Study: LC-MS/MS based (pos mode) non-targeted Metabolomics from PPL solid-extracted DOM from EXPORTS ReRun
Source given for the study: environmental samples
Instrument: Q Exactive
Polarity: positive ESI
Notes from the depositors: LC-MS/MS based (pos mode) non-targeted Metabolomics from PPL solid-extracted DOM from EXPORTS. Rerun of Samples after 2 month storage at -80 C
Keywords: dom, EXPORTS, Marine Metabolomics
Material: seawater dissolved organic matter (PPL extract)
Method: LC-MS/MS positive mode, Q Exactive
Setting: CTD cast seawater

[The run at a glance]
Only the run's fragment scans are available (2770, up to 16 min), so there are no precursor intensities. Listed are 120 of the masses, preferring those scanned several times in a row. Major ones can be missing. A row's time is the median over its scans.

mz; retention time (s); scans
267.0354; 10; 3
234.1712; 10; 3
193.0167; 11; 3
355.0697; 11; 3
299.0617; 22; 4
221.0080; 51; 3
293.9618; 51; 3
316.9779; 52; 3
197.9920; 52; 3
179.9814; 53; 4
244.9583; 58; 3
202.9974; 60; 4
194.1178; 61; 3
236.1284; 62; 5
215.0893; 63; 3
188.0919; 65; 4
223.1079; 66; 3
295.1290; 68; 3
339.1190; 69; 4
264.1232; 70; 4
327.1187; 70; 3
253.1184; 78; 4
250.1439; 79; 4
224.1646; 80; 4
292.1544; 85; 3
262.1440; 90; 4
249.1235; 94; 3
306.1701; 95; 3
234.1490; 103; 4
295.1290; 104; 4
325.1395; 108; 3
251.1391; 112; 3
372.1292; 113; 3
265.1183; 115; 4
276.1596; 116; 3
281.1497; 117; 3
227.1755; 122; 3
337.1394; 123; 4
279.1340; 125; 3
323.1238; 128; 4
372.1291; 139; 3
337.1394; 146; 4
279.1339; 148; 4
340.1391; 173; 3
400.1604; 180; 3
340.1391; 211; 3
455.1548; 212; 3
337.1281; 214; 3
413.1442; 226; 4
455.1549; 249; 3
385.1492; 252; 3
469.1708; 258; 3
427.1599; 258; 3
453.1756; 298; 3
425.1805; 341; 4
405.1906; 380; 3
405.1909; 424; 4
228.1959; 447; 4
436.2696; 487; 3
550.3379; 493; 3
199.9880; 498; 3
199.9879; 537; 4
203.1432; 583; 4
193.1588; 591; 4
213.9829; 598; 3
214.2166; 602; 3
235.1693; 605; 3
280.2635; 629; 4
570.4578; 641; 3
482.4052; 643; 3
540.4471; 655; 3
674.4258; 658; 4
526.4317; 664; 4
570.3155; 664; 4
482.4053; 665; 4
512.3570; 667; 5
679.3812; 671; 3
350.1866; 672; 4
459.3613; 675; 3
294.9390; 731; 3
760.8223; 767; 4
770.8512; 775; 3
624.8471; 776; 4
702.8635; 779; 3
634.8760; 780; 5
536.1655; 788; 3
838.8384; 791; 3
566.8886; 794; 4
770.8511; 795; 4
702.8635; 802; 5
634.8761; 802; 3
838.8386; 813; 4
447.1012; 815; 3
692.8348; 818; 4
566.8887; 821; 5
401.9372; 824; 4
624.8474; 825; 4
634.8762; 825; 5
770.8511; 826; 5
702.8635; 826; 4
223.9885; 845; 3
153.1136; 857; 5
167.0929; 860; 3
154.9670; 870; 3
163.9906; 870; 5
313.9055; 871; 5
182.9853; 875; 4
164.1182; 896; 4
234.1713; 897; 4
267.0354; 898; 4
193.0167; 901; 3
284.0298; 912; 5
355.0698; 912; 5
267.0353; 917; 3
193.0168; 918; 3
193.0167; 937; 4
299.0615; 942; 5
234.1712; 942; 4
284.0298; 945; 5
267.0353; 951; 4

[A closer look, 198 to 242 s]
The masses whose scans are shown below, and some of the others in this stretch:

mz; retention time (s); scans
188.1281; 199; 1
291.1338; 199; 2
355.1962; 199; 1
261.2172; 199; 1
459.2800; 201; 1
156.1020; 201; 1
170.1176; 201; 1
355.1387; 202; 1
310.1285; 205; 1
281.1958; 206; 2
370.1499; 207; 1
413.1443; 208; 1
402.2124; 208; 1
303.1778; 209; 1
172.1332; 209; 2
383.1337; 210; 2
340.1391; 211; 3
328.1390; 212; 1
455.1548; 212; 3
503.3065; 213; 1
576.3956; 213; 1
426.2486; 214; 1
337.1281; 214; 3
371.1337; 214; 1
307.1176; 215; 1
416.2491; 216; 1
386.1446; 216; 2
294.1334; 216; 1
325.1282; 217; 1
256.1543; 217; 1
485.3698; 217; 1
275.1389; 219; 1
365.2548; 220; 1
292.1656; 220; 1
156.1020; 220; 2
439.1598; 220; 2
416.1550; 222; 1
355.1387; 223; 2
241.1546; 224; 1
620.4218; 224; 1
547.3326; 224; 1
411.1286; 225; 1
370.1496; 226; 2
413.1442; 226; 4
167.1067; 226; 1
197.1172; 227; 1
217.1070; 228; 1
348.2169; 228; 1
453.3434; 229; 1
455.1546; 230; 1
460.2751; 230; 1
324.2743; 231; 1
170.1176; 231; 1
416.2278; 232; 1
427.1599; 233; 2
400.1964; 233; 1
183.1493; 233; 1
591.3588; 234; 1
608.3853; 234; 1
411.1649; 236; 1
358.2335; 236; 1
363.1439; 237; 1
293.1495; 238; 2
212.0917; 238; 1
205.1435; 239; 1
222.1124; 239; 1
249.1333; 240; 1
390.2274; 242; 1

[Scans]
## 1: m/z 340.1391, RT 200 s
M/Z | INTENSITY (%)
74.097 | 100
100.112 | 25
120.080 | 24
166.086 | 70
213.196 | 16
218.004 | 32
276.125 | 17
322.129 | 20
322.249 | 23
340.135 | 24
Assigned product ions: 322.129 C16H20NO6+, 276.125 C15H18NO4+, 166.086 C9H12NO2+, 120.080 C8H10N+, 100.112 C6H14N+, 74.097 C4H12N+. C16H22NO7+; most likely C16H21NO7 as [M+H]+. No structure assigned. (p = 0.71).
Ranked candidates for C16H21NO7 [M+H]+:
- O=C(O)C(Cc1ccccc1)NC(=O)C1(O)CC(O)C(O)C(O)C1 (in silico) (11%)
- not listed (89%)

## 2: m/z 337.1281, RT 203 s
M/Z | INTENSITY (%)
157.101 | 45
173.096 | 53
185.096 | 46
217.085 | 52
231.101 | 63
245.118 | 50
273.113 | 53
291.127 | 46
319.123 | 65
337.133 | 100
Assigned product ions: 273.113 C16H17O4+, 245.118 C15H17O3+, 185.096 C13H13O+, 173.096 C12H13O+, 157.101 C12H13+. C17H21O7+; most likely C17H20O7 as [M+H]+. No structure assigned. (p = 0.81)

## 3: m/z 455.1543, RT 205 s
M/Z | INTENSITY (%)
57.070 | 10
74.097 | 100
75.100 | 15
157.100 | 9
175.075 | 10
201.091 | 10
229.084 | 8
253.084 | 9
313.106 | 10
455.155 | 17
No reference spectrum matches. No confident formula. Small ions: 74.097 C4H12N+, 57.070 C4H9+.

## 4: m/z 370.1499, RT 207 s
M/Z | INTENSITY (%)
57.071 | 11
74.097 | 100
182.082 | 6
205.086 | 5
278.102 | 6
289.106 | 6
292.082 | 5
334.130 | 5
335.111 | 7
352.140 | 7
Assigned product ions: 352.140 C17H22NO7+, 74.097 C4H12N+, 57.071 C4H9+. Ion formula probably C17H24NO8+. (p = 0.81)

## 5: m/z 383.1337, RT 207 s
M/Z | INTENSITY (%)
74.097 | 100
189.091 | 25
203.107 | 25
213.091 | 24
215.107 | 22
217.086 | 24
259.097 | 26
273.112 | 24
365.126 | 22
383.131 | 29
Peaks explained: 259.097 C15H15O4+, 217.086 C13H13O3+, 203.107 C13H15O2+, 189.091 C12H13O2+. C18H23O9+; most likely C18H22O9 as [M+H]+. No structure assigned. (p = 0.92)

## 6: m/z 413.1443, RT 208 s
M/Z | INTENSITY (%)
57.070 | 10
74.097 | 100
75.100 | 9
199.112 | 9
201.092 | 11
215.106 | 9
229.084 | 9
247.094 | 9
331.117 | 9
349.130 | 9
Ion formula C19H25O10+; adduct and structure open. This scan alone may not settle the call. Some main peaks are unassigned, so the spectrum may be mixed.

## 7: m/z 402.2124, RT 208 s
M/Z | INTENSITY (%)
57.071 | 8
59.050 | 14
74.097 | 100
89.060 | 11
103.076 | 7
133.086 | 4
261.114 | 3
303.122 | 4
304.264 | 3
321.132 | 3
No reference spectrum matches. Candidate ion formulas, none certain: C19H32NO8+, score 0.67. If C19H32NO8+: assigned product ions: 89.060 C4H9O2+, 59.050 C3H7O+.

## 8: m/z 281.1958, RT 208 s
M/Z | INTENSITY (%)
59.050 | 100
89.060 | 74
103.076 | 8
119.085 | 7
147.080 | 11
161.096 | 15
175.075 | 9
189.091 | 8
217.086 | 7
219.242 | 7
C13H29O6+; most likely C13H28O6 as [M+H]+. No structure assigned. (p = 0.98)

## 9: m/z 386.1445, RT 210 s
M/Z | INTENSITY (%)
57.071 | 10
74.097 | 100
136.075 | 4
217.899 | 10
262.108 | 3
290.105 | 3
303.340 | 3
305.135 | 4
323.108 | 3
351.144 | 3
Ion formula probably C17H24NO9+. This scan alone may not settle the call. (p = 0.80)

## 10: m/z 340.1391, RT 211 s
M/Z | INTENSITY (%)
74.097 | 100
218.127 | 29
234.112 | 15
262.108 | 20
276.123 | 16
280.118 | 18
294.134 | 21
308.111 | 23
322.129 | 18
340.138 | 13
Fragments: 294.134 C15H20NO5+, 276.123 C15H18NO4+, 262.108 C14H16NO4+, 234.112 C13H16NO3+, 74.097 C4H12N+. Ion formula probably C16H22NO7+. (p = 0.87)

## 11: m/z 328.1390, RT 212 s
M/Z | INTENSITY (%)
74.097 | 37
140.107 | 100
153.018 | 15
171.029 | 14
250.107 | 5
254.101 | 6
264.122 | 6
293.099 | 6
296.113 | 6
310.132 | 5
Fragments: 140.107 C8H14NO+, 74.097 C4H12N+. Ion formula C15H22NO7+; adduct and structure open. (p = 0.98)

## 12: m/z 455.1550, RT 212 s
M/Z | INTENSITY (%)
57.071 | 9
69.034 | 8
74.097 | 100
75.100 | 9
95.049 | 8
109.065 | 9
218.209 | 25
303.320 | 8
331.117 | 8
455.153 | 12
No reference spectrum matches. No confident formula. Small ions: 109.065 C7H9O+, 95.049 C6H7O+, 74.097 C4H12N+, 69.034 C4H5O+.

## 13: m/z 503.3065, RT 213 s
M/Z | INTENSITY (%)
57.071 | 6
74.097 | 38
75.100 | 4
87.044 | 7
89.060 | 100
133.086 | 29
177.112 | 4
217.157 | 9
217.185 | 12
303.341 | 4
[M+H]+ of C22H46O12; best candidate, uncertain: undecaethylene glycol, OCCOCCOCCOCCOCCOCCOCCOCCOCCOCCOCCO. This ion alone may not settle the call. (p = 0.55)

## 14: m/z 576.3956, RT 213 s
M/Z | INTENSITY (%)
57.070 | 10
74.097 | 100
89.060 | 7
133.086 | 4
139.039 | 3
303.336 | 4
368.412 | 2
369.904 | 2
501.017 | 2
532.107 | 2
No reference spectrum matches. No confident formula. Small ions: 89.060 C4H9O2+, 74.097 C4H12N+, 57.070 C4H9+.

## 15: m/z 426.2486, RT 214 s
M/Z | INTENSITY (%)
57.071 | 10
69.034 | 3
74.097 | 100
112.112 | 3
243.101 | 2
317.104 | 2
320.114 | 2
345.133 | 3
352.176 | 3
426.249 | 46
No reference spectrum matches. Candidate ion formulas, none certain: C22H36NO7+, score 0.84. Top candidate: [M+H]+ of C22H35NO7. If C22H36NO7+: peaks explained: 74.097 C4H12N+, 57.071 C4H9+.

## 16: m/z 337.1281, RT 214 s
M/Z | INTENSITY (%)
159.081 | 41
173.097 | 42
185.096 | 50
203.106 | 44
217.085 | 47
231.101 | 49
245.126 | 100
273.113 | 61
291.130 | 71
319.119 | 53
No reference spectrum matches. No confident formula. Neutral losses: H2O to 319.119, CH2O2 + H2O to 273.113.

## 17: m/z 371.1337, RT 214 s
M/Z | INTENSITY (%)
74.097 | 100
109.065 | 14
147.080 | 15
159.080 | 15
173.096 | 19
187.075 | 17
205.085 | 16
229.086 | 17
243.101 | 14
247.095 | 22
C17H23O9+; most likely C17H22O9 as [M+H]+. No structure assigned. This scan alone may not settle the call. (p = 0.92)

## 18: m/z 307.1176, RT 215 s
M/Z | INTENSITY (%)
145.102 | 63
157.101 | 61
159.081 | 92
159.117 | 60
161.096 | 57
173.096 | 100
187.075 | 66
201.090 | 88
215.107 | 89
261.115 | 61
Peaks explained: 215.107 C14H15O2+, 173.096 C12H13O+, 159.117 C12H15+, 159.081 C11H11O+, 157.101 C12H13+, 145.102 C11H13+. C16H19O6+; most likely C16H18O6 as [M+H]+. No structure assigned. (p = 0.79)

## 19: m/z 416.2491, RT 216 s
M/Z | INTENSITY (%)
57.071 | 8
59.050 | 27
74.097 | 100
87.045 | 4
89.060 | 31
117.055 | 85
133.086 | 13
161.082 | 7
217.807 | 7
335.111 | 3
Ion formula C17H38NO10+; adduct and structure open. (p = 0.93)

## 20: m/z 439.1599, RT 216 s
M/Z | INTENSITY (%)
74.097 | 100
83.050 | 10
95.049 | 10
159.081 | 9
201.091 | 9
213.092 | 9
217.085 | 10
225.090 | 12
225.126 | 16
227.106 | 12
Ion formula probably C21H27O10+. Some main peaks are unassigned, so the spectrum may be mixed.

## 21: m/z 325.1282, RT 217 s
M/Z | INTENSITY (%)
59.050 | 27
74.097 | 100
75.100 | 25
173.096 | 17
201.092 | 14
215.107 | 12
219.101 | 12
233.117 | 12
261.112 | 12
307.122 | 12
Fragment formulas: 261.112 C15H17O4+, 215.107 C14H15O2+, 201.092 C13H13O2+, 173.096 C12H13O+, 59.050 C3H7O+. C16H21O7+; most likely C16H20O7 as [M+H]+. No structure assigned.

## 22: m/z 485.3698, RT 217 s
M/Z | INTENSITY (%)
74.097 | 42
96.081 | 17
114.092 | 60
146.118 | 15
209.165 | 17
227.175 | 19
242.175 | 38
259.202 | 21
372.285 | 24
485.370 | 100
Fragment formulas: 259.202 C13H27N2O3+, 209.165 C12H21N2O+, 146.118 C7H16NO2+, 114.092 C6H12NO+, 96.081 C6H10N+, 74.097 C4H12N+. C25H49N4O5+; most likely C25H48N4O5 as [M+H]+. No structure assigned. (p = 0.98)

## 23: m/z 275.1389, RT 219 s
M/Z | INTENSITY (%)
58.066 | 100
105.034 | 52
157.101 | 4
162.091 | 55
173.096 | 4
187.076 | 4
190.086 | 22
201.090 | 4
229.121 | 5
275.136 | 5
Ion formula probably C15H19N2O3+. This ion alone may not settle the call. (p = 0.66)

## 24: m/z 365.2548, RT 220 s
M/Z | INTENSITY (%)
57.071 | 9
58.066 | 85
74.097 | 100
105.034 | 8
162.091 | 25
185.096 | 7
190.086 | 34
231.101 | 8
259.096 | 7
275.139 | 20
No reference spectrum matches. No confident formula. Small ions: 162.091 C10H12NO+, 74.097 C4H12N+.

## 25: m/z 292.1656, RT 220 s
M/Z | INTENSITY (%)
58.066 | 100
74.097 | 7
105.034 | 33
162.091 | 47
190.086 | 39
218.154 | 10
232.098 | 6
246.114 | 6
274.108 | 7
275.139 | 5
Fragment formulas: 232.098 C13H14NO3+, 190.086 C11H12NO2+, 162.091 C10H12NO+, 105.034 C7H5O+, 74.097 C4H12N+, 58.066 C3H8N+. Ion formula probably C15H22N3O3+. (p = 0.87)

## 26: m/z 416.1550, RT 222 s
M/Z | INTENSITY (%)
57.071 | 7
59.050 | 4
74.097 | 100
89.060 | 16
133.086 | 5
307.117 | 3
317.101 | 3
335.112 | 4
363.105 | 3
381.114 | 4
Ion formula probably C18H26NO10+. This scan alone may not settle the call. (p = 0.87)

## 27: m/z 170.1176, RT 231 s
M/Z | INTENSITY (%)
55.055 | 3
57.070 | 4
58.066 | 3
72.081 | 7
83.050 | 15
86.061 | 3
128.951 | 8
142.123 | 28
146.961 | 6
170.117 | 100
Fragments: 142.123 C8H16NO+, 83.050 C5H7O+. Ion formula C9H16NO2+; adduct and structure open. (p = 0.99)

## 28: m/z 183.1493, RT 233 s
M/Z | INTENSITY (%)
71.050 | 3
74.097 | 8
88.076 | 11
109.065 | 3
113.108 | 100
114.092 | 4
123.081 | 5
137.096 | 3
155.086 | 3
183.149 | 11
Fragment formulas: 113.108 C6H13N2+, 88.076 C4H10NO+. C10H19N2O+; most likely C10H18N2O as [M+H]+. No structure assigned. (p = 0.75)

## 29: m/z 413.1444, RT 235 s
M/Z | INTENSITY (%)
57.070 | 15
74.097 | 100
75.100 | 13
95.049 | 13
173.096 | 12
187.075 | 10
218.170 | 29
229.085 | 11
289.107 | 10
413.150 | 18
Ion formula C19H25O10+; adduct and structure open. This scan alone may not settle the call. Some main peaks are unassigned, so the spectrum may be mixed.

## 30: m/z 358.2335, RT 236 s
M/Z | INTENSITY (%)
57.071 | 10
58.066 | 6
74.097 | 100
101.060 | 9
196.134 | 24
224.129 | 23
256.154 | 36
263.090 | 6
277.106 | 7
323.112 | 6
Ion formula probably C17H32N3O5+. This ion alone may not settle the call. (p = 0.75)

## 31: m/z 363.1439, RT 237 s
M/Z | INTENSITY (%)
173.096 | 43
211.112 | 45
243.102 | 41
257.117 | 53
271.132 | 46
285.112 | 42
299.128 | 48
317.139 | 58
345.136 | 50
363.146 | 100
Assigned ions: 317.139 C18H21O5+, 285.112 C17H17O4+, 211.112 C15H15O+, 173.096 C12H13O+. C19H23O7+; most likely C19H22O7 as [M+H]+. No structure assigned. (p = 0.89).
Ranked candidates for C19H22O7 [M+H]+:
- Nagilactone C, CC(C)c1oc(=O)cc2c1C(O)C1OC(=O)C3(C)C(O)C4OC4C2(C)C13 (12%)
- not listed (88%)

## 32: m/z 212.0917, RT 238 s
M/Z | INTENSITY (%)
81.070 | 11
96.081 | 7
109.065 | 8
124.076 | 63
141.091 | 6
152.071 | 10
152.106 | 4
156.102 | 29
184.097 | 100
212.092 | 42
Fragment formulas: 184.097 C9H14NO3+, 156.102 C8H14NO2+, 124.076 C7H10NO+, 81.070 C6H9+. Ion formula C10H14NO4+; adduct and structure open. (p = 0.99)

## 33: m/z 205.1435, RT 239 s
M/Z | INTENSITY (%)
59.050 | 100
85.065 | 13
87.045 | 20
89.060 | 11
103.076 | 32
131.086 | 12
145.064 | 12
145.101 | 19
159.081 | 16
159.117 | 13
Ion formula C10H21O4+; adduct and structure open. (p = 1.00)

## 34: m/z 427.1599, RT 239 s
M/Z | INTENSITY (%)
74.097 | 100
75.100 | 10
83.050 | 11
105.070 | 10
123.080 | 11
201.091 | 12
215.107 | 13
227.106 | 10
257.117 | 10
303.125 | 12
Assigned ions: 215.107 C14H15O2+, 201.091 C13H13O2+, 123.080 C8H11O+, 83.050 C5H7O+. Ion formula probably C20H27O10+. Some main peaks are unassigned, so the spectrum may be mixed.

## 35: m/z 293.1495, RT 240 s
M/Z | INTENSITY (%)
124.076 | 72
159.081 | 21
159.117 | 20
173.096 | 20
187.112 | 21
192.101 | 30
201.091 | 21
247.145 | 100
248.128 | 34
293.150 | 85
Assigned ions: 247.145 C14H19N2O2+, 187.112 C13H15O+, 159.081 C11H11O+, 124.076 C7H10NO+. Ion formula probably C15H21N2O4+. (p = 0.52).
Ranked candidates for C15H20N2O4 [M+H]+:
- Epiderstatin, CC1CC(C)C(O)=NC1=CC(=O)CC1CC(=O)N=C(O)C1 (37%)
- not listed (63%)

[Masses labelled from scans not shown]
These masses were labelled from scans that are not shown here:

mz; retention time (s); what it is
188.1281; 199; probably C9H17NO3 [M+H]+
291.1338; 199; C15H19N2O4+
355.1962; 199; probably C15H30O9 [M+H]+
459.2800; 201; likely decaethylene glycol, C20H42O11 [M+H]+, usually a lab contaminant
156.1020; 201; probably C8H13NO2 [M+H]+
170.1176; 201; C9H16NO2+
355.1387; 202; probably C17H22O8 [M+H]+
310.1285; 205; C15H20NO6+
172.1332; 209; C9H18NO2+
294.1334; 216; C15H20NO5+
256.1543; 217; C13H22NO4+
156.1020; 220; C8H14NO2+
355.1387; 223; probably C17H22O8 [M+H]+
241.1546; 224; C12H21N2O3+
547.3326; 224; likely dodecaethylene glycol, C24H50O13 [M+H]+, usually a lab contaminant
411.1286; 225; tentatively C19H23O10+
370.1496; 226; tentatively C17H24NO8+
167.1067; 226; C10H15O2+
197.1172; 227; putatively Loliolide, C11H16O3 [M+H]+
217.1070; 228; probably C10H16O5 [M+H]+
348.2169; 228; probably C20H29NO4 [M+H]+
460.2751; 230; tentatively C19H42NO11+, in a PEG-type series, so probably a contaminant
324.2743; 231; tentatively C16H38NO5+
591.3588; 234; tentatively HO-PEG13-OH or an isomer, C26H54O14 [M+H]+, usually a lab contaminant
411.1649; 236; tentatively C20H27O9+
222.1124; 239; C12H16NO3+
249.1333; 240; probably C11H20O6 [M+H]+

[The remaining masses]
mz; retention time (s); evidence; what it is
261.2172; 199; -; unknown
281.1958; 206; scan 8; probably C13H28O6 [M+H]+
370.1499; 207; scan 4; tentatively C17H24NO8+
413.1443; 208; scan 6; probably C19H25O10+ (the spectrum may be mixed)
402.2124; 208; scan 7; unknown
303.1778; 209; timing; probably [M+Na]+ of the molecule that gives 281.1958 (C13H28O6)
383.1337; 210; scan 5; probably C18H22O9 [M+H]+
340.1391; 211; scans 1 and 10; probably C16H21NO7 [M+H]+
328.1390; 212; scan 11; C15H22NO7+
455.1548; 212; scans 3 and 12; unknown
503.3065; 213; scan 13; tentatively undecaethylene glycol, C22H46O12 [M+H]+, usually a lab contaminant
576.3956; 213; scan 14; unknown
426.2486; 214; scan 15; unknown
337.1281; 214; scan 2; probably C17H20O7 [M+H]+
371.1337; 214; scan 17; probably C17H22O9 [M+H]+
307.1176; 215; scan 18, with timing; probably [M+H-H2O]+ of the molecule that gives 325.1282 (C16H20O7)
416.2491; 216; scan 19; C17H38NO10+, in a PEG-type series, so probably a contaminant
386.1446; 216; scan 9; tentatively C17H24NO9+
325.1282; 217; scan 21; probably C16H20O7 [M+H]+
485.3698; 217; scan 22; probably C25H48N4O5 [M+H]+
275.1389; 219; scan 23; tentatively C15H19N2O3+
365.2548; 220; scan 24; unknown
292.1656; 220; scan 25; tentatively C15H22N3O3+
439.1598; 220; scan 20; tentatively C21H27O10+ (the spectrum may be mixed)
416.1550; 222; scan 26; tentatively C18H26NO10+
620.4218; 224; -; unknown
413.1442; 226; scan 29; probably C19H25O10+ (the spectrum may be mixed)
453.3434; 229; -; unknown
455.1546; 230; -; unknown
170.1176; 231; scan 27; C9H16NO2+
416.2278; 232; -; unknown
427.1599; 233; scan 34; tentatively C20H27O10+ (the spectrum may be mixed)
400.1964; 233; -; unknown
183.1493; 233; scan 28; probably C10H18N2O [M+H]+
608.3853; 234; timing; probably [M+NH4]+ of the molecule that gives 591.3588 (tentatively HO-PEG13-OH or an isomer), usually a lab contaminant
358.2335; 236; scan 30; tentatively C17H32N3O5+
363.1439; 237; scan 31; probably C19H22O7 [M+H]+
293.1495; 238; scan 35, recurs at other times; tentatively C15H21N2O4+ (perhaps background, or a peak's tail)
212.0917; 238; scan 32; C10H14NO4+
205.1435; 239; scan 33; C10H21O4+
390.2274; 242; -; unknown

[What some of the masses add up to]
- At 206 s, 2 masses probably come from one molecule, C13H28O6: 281.1958 [M+H]+ and 303.1778 [M+Na]+.
- At 217 s, 2 masses probably come from one molecule, C16H20O7: 325.1282 [M+H]+ and 307.1176 [M+H-H2O]+.
- At 234 s, 2 masses probably come from one molecule, tentatively HO-PEG13-OH or an isomer (C26H54O14), usually a lab contaminant: 591.3588 [M+H]+ and 608.3853 [M+NH4]+.